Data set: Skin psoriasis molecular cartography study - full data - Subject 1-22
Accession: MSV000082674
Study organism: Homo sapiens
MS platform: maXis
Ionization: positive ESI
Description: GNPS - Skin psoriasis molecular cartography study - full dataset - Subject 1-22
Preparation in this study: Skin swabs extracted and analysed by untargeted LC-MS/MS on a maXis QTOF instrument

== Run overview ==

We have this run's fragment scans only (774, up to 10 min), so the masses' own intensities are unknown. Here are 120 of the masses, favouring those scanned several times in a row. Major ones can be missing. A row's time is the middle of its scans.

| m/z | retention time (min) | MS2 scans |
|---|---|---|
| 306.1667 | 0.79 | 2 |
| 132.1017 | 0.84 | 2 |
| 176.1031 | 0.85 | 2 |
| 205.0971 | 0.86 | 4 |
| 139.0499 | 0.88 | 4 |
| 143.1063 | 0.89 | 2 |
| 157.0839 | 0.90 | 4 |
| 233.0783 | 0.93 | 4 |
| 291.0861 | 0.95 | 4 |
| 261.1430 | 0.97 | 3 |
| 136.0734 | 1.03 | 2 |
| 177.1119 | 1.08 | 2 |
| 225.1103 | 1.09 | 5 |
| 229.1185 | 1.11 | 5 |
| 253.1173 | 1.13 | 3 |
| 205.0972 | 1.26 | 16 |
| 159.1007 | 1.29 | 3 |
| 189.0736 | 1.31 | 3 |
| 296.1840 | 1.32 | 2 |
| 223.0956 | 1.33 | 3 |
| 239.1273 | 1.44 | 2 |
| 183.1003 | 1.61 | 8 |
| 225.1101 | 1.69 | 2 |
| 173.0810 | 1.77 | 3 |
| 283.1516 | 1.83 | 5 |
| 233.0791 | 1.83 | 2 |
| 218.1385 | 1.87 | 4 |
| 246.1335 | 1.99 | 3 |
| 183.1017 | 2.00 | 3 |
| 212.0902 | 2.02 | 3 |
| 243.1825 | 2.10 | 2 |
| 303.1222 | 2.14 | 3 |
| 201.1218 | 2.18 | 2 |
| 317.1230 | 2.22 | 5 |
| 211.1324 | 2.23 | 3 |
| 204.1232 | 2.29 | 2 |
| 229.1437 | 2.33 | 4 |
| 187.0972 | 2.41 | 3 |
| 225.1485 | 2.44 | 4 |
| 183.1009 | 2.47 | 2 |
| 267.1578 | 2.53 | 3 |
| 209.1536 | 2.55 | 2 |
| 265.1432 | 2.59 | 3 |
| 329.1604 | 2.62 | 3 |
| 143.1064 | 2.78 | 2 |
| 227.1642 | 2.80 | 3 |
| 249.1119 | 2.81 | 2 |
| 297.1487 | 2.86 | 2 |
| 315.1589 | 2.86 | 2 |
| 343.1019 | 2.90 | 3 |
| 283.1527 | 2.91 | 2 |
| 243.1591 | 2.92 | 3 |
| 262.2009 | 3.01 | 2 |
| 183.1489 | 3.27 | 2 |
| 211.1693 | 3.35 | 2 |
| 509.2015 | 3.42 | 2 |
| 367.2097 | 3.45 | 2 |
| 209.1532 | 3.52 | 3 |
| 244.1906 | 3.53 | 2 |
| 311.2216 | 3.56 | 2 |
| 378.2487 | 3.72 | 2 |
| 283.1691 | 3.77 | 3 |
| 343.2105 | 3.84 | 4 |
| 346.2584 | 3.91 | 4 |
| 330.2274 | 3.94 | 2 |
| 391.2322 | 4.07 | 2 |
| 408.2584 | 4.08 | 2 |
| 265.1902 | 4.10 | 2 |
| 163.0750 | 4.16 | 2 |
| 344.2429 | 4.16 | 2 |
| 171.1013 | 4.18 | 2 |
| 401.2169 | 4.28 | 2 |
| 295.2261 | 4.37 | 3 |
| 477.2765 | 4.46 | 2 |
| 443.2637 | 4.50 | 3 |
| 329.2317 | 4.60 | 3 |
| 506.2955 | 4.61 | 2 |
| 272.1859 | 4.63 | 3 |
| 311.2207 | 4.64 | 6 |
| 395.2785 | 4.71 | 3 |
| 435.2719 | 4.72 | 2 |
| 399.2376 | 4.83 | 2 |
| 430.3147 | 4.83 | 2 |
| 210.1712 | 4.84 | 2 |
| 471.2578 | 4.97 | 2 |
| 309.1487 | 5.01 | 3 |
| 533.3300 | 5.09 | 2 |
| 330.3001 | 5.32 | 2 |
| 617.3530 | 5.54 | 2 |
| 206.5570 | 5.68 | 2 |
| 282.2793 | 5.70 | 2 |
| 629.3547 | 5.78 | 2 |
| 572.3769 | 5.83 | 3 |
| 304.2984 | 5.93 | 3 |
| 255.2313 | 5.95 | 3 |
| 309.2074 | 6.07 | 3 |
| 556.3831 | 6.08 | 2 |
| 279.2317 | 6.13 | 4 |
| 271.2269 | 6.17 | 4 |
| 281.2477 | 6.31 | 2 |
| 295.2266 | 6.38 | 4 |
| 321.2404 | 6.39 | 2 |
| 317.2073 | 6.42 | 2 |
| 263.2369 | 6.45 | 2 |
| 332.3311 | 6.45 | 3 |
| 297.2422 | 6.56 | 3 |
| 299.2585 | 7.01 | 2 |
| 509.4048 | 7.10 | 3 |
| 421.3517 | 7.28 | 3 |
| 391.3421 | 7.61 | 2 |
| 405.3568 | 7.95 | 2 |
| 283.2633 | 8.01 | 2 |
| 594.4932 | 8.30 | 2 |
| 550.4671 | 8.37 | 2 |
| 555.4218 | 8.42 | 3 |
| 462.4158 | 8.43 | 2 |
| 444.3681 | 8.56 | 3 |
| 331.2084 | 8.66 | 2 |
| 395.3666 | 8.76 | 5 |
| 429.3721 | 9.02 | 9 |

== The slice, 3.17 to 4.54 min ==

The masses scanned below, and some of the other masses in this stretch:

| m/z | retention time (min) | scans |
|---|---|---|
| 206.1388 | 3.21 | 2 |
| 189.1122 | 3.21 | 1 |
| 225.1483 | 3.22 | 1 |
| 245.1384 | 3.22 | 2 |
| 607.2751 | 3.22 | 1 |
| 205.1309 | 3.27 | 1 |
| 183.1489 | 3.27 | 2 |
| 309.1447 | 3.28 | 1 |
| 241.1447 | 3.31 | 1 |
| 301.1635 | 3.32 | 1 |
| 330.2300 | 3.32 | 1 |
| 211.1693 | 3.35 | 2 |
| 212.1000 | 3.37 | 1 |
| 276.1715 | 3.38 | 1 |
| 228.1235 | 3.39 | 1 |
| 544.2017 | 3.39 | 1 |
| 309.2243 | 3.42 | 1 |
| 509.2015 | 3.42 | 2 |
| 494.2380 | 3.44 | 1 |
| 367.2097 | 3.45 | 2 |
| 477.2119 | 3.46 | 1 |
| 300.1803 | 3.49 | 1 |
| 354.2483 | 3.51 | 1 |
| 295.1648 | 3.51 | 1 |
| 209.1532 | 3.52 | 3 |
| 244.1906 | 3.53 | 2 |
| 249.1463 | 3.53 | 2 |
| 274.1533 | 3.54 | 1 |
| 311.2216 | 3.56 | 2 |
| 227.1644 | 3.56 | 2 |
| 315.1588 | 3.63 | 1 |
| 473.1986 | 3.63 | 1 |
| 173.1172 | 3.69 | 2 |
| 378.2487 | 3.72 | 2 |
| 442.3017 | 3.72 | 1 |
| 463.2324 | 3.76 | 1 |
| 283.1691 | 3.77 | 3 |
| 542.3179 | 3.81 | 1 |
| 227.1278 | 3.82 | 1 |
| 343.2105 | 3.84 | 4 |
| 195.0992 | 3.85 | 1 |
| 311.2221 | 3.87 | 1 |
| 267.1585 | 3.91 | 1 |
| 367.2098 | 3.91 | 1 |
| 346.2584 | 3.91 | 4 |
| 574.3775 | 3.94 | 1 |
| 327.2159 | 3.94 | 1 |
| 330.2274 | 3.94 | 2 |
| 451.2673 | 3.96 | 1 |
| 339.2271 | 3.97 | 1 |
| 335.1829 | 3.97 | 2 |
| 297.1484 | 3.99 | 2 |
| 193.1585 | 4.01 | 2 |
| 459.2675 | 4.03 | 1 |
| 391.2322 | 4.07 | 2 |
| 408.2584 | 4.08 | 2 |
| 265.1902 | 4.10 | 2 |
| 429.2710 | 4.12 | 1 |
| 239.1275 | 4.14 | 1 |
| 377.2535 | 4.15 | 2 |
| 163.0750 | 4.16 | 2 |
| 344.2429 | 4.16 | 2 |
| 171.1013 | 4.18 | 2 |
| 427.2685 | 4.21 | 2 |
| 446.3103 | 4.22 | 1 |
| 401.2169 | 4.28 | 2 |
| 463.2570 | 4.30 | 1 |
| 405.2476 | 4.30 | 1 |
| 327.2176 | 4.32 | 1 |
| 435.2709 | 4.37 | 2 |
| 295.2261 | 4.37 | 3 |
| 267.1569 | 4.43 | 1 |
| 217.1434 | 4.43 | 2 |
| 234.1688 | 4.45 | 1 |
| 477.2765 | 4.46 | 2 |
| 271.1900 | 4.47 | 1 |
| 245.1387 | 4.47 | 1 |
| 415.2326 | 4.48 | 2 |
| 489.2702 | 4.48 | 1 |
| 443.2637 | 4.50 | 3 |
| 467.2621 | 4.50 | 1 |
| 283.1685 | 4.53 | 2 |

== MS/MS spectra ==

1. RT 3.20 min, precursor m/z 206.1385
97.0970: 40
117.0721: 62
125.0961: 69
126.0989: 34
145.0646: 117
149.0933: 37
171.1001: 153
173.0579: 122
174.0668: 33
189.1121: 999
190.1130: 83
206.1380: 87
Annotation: [M+NH4]+ of C9H16O4, probably Azelaic acid, O=C(O)CCCCCCCC(=O)O.
Fragment ions:
206.1380 = C9H20NO4+ precursor
189.1121 = C9H17O4+ loss of NH3
171.1001 = C9H15O3+ loss of H2O + NH3
125.0961 = C8H13O+
Ranked candidates for C9H16O4 [M+NH4]+:
Azelaic acid, O=C(O)CCCCCCCC(=O)O, p=82%
none of these, p=18%

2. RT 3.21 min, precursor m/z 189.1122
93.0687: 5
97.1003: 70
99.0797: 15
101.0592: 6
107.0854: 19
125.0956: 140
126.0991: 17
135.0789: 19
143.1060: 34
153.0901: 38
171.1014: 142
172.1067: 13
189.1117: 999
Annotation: Elutes with scan 1, and the two masses fit one molecule, C9H16O4, as [M+NH4]+ there and [M+H]+ here. Level 2: Azelaic acid | C9H16O4 | [M+H]+ | O=C(O)CCCCCCCC(=O)O Lipid shorthand: FA 9:1;O2.
Fragment ions:
189.1117 = C9H17O4+ precursor
171.1014 = C9H15O3+ loss of H2O
153.0901 = C9H13O2+ loss of 2 H2O
143.1060 = C8H15O2+ loss of CH2O2
125.0956 = C8H13O+ loss of CH2O2 + H2O
107.0854 = C8H11+
97.1003 = C7H13+ loss of C2H4O4

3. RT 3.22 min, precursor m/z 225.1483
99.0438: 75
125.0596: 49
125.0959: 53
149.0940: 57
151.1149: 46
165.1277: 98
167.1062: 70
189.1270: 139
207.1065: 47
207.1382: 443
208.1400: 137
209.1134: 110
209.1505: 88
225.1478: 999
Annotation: Ion C13H21O3+, likely [M+H]+ of C13H20O3; structure open.
Fragment ions:
225.1478 = C13H21O3+ precursor
207.1382 = C13H19O2+ loss of H2O
189.1270 = C13H17O+ loss of 2 H2O
167.1062 = C10H15O2+ loss of C3H6O
165.1277 = C11H17O+ loss of C2H4O2
125.0959 = C8H13O+ loss of C5H8O2
125.0596 = C7H9O2+ loss of C6H12O
99.0438 = C5H7O2+ loss of C8H14O
Ranked candidates for C13H20O3 [M+H]+:
1,5-dimethyl-8-(2-oxobutyl)-6-oxabicyclo[3.2.1]octan-3-one, CCC(=O)CC1C2(C)COC1(C)CC(=O)C2, p=37%
Annuionone A, CC(=O)CCC1C2(C)COC1(C)CC(=O)C2, p=9%
none of these, p=54%

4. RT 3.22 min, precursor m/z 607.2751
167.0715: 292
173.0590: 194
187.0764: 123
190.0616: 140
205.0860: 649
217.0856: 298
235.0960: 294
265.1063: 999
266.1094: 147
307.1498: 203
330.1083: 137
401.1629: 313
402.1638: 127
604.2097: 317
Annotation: Ion C31H43O12+, likely [M+H]+ of C31H42O12; structure open.
Fragment ions:
401.1629 = C15H29O12+
330.1083 = C18H18O6+•
307.1498 = C24H19+
265.1063 = C14H17O5+
235.0960 = C13H15O4+
217.0856 = C13H13O3+
205.0860 = C12H13O3+
190.0616 = C11H10O3+•
187.0764 = C12H11O2+
173.0590 = C11H9O2+

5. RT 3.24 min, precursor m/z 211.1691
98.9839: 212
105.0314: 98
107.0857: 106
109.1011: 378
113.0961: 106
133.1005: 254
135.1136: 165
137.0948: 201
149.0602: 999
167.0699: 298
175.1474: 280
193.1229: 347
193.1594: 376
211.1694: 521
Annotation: The ion is C13H23O2+.

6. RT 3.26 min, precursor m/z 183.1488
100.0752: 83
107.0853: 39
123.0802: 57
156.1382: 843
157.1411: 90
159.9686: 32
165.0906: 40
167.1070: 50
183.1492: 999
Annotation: The ion is C10H19N2O+. A better scan would help confirm this.
Fragment ions:
183.1492 = C10H19N2O+ precursor
156.1382 = C9H18NO+ loss of HCN
123.0802 = C8H11O+ loss of C2H8N2
107.0853 = C8H11+ loss of C2H8N2O
100.0752 = C5H10NO+ loss of C5H9N

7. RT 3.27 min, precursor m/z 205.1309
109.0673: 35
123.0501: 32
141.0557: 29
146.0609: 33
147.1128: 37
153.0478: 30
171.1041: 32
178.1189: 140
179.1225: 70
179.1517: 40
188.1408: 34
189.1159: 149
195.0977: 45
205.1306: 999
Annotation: The ion is C10H18N2NaO+. This ion alone may not settle the call.

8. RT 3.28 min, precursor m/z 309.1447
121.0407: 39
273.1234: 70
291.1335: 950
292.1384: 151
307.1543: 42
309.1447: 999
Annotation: Ion C15H21N2O5+, likely [M+H]+ of C15H20N2O5; structure open.
Fragment ions:
309.1447 = C15H21N2O5+ precursor
291.1335 = C15H19N2O4+ loss of H2O
273.1234 = C15H17N2O3+ loss of 2 H2O
121.0407 = C6H5N2O+ loss of C9H16O4

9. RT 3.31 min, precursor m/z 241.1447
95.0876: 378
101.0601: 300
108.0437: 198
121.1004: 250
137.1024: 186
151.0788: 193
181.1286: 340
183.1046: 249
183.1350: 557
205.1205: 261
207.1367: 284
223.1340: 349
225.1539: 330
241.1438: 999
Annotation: Best ion formula, uncertain: C13H21O4+. A better scan would help confirm this. Much of the strong signal is not assigned to this ion.

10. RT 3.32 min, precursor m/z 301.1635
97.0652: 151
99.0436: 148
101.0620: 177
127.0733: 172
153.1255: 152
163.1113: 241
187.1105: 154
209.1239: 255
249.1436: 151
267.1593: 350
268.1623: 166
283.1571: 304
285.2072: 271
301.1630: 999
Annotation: Best ion formula, uncertain: C15H25O6+. This ion alone may not settle the call.

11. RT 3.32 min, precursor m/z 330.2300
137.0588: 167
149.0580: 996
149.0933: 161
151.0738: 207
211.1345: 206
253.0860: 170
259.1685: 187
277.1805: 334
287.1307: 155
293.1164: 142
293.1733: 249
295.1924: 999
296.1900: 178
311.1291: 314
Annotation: Best ion formula, uncertain: C17H32NO5+. A better scan would help confirm this. Much of the strong signal is not assigned to this ion.

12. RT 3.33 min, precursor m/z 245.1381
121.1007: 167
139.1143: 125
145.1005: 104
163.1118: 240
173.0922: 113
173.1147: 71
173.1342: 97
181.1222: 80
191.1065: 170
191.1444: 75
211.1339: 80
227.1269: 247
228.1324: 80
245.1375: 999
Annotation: The ion is C12H21O5+.

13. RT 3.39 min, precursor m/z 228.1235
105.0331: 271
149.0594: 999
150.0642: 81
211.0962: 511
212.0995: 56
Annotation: [M+NH4]+ of C11H14O4, probably 2-(2-Hydroxyethoxy)ethyl benzoate, O=C(OCCOCCO)c1ccccc1.
Fragment ions:
211.0962 = C11H15O4+ loss of NH3
149.0594 = C9H9O2+ (piece *CCOC(=O)c1ccccc1)
105.0331 = C7H5O+ benzoyl
Ranked candidates for C11H14O4 [M+NH4]+:
2-(2-Hydroxyethoxy)ethyl benzoate, O=C(OCCOCCO)c1ccccc1, p=80%
none of these, p=20%

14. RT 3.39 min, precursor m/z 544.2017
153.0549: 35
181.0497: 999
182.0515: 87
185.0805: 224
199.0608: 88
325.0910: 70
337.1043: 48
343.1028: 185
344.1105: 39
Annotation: [M+NH4]+ of C24H30O13; a weak lead is COc1cc(C(=O)OCC2OC(Oc3cc(OC)c(OC)c(OC)c3)C(O)C(O)C2O)cc(OC)c1O or something close to it. Class: Tannins.
Fragment ions:
343.1028 = C15H19O9+
325.0910 = C15H17O8+
199.0608 = C9H11O5+
185.0805 = C9H13O4+
181.0497 = C9H9O4+
Ranked candidates for C24H30O13 [M+NH4]+:
COc1cc(C(=O)OCC2OC(Oc3cc(OC)c(OC)c(OC)c3)C(O)C(O)C2O)cc(OC)c1O, p=38%
none of these, p=62%

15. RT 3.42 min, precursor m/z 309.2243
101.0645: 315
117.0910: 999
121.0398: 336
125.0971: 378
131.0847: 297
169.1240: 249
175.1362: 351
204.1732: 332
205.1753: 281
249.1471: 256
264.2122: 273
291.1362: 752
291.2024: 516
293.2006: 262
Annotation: Best ion formula, uncertain: C15H33O6+. A better scan would help confirm this. Much of the strong signal is not assigned to this ion.

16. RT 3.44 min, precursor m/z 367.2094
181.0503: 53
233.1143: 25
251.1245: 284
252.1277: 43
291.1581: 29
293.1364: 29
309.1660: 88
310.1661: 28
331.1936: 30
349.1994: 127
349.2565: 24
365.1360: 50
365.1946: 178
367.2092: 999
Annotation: Best ion formula, uncertain: C18H32NaO6+.
Fragment ions:
367.2092 = C18H32NaO6+ precursor
349.1994 = C18H30NaO5+ loss of H2O
309.1660 = C15H26NaO5+ loss of C3H6O
293.1364 = C14H22NaO5+ loss of C4H10O
251.1245 = C12H20NaO4+ loss of C6H12O2
233.1143 = C12H18NaO3+ loss of C6H14O3
181.0503 = C9H9O4+

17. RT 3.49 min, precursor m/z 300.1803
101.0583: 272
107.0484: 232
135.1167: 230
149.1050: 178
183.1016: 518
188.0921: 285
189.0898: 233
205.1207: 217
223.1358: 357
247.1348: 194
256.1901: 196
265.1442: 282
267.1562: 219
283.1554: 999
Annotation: The ion is C15H26NO5+.

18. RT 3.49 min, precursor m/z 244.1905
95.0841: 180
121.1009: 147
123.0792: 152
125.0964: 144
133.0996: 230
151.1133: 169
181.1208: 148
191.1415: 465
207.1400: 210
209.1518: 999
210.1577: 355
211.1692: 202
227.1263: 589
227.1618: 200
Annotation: The ion is C13H26NO3+.

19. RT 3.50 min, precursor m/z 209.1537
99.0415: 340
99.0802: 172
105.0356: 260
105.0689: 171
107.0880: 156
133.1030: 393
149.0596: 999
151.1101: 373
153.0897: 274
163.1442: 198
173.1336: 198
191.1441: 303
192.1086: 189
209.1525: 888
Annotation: The ion is C13H21O2+. Much of the strong signal is not assigned to this ion.

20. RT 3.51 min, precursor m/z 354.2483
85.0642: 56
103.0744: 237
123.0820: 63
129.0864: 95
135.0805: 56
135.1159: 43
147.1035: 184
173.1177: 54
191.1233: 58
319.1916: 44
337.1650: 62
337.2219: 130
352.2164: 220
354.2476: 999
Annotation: Best ion formula, uncertain: C16H36NO7+.

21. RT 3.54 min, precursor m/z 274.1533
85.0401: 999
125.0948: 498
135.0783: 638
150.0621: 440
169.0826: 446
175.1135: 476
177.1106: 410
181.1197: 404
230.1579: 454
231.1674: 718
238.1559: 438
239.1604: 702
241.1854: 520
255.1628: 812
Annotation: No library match. Formula: undetermined. Small ions: 85.0401 C3H5N2O+.

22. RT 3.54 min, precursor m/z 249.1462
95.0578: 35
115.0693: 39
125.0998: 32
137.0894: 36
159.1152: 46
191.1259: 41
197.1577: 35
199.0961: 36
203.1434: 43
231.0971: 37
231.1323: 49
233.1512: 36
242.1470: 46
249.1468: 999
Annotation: Best ion formula, uncertain: C15H21O3+. A better scan would help confirm this.

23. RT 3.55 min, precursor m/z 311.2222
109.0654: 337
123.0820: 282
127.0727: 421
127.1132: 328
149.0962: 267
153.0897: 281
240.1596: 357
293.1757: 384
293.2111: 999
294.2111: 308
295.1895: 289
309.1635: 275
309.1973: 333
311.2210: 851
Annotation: Ion C18H31O4+, likely [M+H]+ of C18H30O4; structure open.

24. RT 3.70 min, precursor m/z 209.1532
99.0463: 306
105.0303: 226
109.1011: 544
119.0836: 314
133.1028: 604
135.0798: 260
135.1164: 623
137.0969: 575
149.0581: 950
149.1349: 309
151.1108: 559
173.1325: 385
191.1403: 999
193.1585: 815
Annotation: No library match. Formula: undetermined. Precursor loses 2 H2O to 173.1325. Small ions: 137.0969 C9H13O+, 135.1164 C10H15+, 109.1011 C8H13+.

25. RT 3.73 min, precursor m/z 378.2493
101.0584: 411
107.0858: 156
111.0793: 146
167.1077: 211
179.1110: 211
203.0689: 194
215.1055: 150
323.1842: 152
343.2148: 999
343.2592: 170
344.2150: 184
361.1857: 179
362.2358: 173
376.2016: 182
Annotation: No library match. Formula: undetermined. Small ions: 167.1077 C10H15O2+, 107.0858 C8H11+.

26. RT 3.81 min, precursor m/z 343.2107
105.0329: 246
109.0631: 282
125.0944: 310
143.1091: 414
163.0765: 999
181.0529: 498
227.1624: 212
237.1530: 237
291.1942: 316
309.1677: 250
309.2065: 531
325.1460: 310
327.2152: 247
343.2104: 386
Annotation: Best ion formula, uncertain: C18H31O6+. A better scan would help confirm this.

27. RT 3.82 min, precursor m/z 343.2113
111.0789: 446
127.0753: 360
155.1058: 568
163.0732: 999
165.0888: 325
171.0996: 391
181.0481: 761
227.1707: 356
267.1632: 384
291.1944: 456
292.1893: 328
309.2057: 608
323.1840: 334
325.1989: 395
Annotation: Best ion formula, uncertain: C18H31O6+. A better scan would help confirm this.

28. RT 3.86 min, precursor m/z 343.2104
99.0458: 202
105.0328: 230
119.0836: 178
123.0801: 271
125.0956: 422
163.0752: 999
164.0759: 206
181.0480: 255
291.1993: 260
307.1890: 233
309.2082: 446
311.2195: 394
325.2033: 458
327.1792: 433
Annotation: Best ion formula, uncertain: C18H31O6+. A better scan would help confirm this.

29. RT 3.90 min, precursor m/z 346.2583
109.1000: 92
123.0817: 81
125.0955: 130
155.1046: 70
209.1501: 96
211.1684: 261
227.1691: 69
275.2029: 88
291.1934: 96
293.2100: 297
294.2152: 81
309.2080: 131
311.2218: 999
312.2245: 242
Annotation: Best ion formula, uncertain: C18H36NO5+. A better scan would help confirm this.
Fragment ions:
311.2218 = C18H31O4+ loss of H2O + NH3
293.2100 = C18H29O3+ loss of 2 H2O + NH3
211.1684 = C13H23O2+ loss of C5H13NO3
125.0955 = C8H13O+
109.1000 = C8H13+

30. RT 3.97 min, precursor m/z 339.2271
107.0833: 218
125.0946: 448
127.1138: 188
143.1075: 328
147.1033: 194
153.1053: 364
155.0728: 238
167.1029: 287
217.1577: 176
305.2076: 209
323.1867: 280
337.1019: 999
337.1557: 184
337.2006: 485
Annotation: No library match. Formula: undetermined. Small ions: 143.1075 C8H15O2+.

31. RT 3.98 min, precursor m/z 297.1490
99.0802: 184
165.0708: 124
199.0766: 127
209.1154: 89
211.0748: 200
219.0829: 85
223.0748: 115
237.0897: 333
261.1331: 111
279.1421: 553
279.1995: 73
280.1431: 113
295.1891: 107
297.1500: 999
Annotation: The ion is C19H21O3+. A better scan would help confirm this.

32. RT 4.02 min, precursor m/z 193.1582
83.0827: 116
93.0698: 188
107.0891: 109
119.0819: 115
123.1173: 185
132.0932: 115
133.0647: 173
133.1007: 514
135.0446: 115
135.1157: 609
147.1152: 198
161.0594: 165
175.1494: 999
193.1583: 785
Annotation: The ion is C13H21O+. A better scan would help confirm this.

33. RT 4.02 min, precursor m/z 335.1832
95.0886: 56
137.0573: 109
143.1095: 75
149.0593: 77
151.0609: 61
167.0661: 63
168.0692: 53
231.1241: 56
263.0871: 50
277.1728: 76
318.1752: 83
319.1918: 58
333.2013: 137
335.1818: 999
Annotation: Best ion formula, uncertain: C17H28NaO5+. This ion alone may not settle the call.

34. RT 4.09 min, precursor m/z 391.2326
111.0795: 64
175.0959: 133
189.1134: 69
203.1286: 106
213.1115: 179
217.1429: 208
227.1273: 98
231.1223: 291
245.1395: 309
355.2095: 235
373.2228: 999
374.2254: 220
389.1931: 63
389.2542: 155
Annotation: Best ion formula, uncertain: C19H35O8+.
Fragment ions:
373.2228 = C19H33O7+ loss of H2O
355.2095 = C19H31O6+ loss of 2 H2O
245.1395 = C12H21O5+ loss of C7H14O3
231.1223 = C11H19O5+ loss of C8H16O3
227.1273 = C12H19O4+ loss of C7H16O4
217.1429 = C11H21O4+ loss of C8H14O4
213.1115 = C11H17O4+ loss of C8H18O4
203.1286 = C10H19O4+ loss of C9H16O4
189.1134 = C9H17O4+
175.0959 = C8H15O4+
111.0795 = C7H11O+

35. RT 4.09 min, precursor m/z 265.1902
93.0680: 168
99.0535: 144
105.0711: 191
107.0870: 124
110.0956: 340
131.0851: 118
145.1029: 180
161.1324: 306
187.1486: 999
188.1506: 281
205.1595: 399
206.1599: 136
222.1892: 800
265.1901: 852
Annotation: Best ion formula, uncertain: C15H25N2O2+.

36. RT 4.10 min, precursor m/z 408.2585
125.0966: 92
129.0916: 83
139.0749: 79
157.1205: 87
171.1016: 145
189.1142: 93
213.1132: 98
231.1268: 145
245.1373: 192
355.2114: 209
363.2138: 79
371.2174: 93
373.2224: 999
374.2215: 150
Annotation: Best ion formula, uncertain: C20H34N5O4+. A better scan would help confirm this.
Fragment ions:
373.2224 = C20H29N4O3+ loss of H2O + NH3
355.2114 = C20H27N4O2+ loss of 2 H2O + NH3
231.1268 = C14H17NO2+•
189.1142 = C10H13N4+
171.1016 = C9H15O3+
139.0749 = C8H11O2+
129.0916 = C7H13O2+
125.0966 = C8H13O+

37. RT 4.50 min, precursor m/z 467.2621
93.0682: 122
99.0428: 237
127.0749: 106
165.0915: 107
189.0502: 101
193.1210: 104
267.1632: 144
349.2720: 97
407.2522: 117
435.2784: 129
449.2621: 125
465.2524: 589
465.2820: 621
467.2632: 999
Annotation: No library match. Formula: undetermined.

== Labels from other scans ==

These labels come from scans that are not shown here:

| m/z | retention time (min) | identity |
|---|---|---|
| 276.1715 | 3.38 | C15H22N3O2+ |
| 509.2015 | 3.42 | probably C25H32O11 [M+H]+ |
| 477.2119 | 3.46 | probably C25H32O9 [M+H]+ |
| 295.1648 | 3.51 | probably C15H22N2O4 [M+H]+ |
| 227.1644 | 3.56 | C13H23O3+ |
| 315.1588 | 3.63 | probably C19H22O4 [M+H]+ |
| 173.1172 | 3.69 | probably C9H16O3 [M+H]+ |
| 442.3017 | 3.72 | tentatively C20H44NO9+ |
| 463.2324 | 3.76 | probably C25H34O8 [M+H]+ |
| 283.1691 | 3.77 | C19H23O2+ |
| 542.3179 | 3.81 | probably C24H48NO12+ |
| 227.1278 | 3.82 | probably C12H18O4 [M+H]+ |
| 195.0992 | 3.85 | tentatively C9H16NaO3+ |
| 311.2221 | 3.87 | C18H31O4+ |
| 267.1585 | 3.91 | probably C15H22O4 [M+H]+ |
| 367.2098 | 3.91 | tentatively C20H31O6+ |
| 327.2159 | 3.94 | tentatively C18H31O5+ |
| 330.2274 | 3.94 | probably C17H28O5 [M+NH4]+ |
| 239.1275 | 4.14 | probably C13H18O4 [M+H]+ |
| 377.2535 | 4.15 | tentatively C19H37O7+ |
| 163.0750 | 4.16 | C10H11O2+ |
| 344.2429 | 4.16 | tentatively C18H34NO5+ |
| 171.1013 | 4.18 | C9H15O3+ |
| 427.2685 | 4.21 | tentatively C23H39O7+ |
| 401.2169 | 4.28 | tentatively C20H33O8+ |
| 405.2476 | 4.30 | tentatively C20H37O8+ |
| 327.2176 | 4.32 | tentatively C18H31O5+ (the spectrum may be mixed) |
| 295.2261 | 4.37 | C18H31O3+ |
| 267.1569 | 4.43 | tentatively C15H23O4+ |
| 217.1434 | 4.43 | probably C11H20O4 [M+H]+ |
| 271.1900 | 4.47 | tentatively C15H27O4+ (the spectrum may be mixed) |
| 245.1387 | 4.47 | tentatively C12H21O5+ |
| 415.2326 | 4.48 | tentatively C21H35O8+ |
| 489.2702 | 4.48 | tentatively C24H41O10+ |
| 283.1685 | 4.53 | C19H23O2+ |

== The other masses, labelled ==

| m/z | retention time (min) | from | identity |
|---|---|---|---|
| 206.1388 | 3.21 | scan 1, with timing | probably [M+NH4]+ of the molecule that gives 189.1122 (putatively Azelaic acid) |
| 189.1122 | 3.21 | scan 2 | putatively Azelaic acid, C9H16O4 [M+H]+ |
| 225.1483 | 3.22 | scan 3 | probably C13H20O3 [M+H]+ |
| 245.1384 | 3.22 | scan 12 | probably C12H21O5+ |
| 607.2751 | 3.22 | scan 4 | probably C31H42O12 [M+H]+ |
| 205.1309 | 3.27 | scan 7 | probably C10H18N2NaO+ |
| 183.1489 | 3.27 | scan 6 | probably C10H19N2O+ |
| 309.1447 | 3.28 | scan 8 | probably C15H20N2O5 [M+H]+ |
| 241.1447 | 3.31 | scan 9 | tentatively C13H21O4+ (the spectrum may be mixed) |
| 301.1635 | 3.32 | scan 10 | tentatively C15H25O6+ |
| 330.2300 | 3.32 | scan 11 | tentatively C17H32NO5+ (the spectrum may be mixed) |
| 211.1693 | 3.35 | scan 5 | probably C13H23O2+ |
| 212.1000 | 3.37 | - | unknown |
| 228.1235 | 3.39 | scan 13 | likely 2-(2-Hydroxyethoxy)ethyl benzoate, C11H14O4 [M+NH4]+, usually a lab contaminant |
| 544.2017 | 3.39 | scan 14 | tentatively COc1cc(C(=O)OCC2OC(Oc3cc(OC)c(OC)c(OC)c3)C(O)C(O)C2O)cc(OC)c1O or an isomer, C24H30O13 [M+NH4]+ |
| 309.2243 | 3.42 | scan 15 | tentatively C15H33O6+ (the spectrum may be mixed) |
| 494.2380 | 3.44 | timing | probably [M+NH4]+ of the molecule that gives 477.2119 (C25H32O9) |
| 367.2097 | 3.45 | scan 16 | tentatively C18H32NaO6+ |
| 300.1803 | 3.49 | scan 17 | probably C15H26NO5+ |
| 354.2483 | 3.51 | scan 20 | tentatively C16H36NO7+ |
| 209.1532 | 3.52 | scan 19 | probably C13H21O2+ (the spectrum may be mixed) |
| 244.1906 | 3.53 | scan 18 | probably C13H26NO3+ |
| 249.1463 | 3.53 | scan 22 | tentatively C15H21O3+ |
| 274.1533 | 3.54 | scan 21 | unknown |
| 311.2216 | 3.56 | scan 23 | probably C18H30O4 [M+H]+ |
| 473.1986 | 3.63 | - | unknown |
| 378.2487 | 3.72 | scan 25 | unknown |
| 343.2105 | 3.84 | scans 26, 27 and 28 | tentatively C18H31O6+ |
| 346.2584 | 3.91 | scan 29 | tentatively C18H36NO5+ |
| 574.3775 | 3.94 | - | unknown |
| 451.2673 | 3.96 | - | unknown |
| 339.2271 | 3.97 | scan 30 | unknown |
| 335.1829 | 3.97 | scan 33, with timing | probably [M+Na]+ of the molecule that gives 330.2274 (C17H28O5) |
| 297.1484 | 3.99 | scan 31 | probably C19H21O3+ |
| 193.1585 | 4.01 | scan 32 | probably C13H21O+ |
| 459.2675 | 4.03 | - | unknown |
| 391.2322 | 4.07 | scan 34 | tentatively C19H35O8+ |
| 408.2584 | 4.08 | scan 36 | tentatively C20H34N5O4+ |
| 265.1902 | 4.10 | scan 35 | tentatively C15H25N2O2+ |
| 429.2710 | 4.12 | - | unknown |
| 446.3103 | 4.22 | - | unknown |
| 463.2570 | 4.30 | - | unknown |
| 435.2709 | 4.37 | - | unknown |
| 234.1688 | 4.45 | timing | probably [M+NH4]+ of the molecule that gives 217.1434 (C11H20O4) |
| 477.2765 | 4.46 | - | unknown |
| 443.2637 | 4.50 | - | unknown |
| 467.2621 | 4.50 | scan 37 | unknown |

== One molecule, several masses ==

- At 3.21 min, 2 masses probably come from one molecule, putatively Azelaic acid (C9H16O4): 189.1122 [M+H]+ and 206.1388 [M+NH4]+.
- At 3.46 min, 2 masses probably come from one molecule, C25H32O9: 477.2119 [M+H]+ and 494.2380 [M+NH4]+.
- At 3.94 min, 2 masses probably come from one molecule, C17H28O5: 330.2274 [M+NH4]+ and 335.1829 [M+Na]+.
- At 4.43 min, 2 masses probably come from one molecule, C11H20O4: 217.1434 [M+H]+ and 234.1688 [M+NH4]+.